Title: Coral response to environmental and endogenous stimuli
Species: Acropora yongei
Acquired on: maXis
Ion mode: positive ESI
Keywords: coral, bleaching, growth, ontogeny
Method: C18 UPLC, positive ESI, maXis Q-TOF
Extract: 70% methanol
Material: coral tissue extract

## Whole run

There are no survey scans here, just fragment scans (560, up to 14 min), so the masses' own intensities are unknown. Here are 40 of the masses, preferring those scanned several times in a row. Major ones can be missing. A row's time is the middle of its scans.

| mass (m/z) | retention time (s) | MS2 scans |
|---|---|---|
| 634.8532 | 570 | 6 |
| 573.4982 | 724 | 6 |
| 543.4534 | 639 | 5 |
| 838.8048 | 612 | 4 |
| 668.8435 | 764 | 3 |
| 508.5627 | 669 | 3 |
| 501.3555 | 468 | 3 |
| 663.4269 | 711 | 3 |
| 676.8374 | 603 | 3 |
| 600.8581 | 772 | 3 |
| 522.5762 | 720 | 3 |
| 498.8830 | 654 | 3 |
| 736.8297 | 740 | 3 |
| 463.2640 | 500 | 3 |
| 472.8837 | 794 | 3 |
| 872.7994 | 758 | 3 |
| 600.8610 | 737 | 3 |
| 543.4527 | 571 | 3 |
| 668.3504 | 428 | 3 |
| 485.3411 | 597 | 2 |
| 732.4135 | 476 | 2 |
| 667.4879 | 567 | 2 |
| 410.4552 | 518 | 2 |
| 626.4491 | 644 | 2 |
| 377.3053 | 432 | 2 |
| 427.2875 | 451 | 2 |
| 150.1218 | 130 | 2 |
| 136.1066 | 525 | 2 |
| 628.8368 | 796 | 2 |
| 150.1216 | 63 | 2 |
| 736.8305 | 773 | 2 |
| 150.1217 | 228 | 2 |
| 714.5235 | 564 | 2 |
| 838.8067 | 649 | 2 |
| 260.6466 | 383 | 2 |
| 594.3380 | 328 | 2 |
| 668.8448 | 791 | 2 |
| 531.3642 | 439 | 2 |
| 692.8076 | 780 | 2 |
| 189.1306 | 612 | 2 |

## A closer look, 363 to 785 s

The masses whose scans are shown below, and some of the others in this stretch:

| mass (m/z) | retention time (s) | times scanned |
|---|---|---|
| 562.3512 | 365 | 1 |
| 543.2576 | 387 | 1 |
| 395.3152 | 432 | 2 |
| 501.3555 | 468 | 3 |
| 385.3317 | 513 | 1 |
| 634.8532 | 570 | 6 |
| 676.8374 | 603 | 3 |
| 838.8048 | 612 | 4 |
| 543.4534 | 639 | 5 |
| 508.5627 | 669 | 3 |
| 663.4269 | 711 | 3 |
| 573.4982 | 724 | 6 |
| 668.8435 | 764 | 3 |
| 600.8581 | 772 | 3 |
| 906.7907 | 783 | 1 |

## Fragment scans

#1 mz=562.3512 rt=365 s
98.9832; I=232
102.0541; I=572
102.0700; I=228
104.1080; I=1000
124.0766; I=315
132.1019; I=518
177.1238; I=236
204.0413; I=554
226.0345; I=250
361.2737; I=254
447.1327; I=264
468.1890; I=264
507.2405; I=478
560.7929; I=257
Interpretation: Tentative composition C28H53NO8P+. This ion alone may not settle the call. Estimated probability 0.54.
Peaks: 361.2737 = C23H37O3+ | 204.0413 = C7H11NO4P+ | 132.1019 = C6H14NO2+ | 124.0766 = C7H10NO+ | 104.1080 = C5H14NO+ | 102.0541 = C4H8NO2+ | 98.9832 = H4O4P+

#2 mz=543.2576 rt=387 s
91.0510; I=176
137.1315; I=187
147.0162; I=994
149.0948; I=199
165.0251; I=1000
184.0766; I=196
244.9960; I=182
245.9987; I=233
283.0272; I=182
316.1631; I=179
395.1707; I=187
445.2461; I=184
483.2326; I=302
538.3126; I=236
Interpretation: Tentative composition C28H40NaO9+. This spectrum alone may not be enough to confirm it. Some main peaks are unassigned, so the spectrum may be mixed.

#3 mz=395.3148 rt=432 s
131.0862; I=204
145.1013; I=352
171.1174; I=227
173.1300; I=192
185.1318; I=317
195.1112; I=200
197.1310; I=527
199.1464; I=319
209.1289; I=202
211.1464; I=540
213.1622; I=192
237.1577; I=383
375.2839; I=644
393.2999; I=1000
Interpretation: Tentative composition C24H43O4+.

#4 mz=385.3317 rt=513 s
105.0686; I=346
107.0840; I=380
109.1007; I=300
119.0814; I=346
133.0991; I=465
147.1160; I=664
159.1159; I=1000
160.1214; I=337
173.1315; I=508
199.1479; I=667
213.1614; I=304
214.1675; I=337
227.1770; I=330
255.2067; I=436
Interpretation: Tentative composition C23H45O4+. This spectrum alone may not be enough to confirm it. Some main peaks are unassigned, so the spectrum may be mixed.

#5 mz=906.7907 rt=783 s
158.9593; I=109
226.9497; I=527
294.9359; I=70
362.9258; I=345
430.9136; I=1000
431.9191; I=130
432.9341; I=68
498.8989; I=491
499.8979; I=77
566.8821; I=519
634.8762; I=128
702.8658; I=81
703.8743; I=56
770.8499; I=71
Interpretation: Reads as salt cluster ion (C10H15O27S2Na12+). Estimated probability 0.72.

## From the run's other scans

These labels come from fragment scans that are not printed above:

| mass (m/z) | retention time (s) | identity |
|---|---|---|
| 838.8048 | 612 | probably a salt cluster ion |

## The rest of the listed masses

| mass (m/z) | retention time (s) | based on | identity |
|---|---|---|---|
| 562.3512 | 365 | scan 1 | tentatively C28H53NO8P+ |
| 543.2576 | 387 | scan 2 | tentatively C28H40NaO9+ (the spectrum may be mixed) |
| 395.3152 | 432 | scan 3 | tentatively C24H43O4+ |
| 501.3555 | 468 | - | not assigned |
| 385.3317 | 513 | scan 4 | tentatively C23H45O4+ (the spectrum may be mixed) |
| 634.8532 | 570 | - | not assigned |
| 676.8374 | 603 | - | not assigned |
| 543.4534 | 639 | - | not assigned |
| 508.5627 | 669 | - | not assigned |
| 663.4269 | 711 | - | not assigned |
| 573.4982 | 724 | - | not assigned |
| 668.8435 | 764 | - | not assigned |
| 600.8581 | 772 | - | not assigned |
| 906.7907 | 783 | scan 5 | probably a salt cluster ion |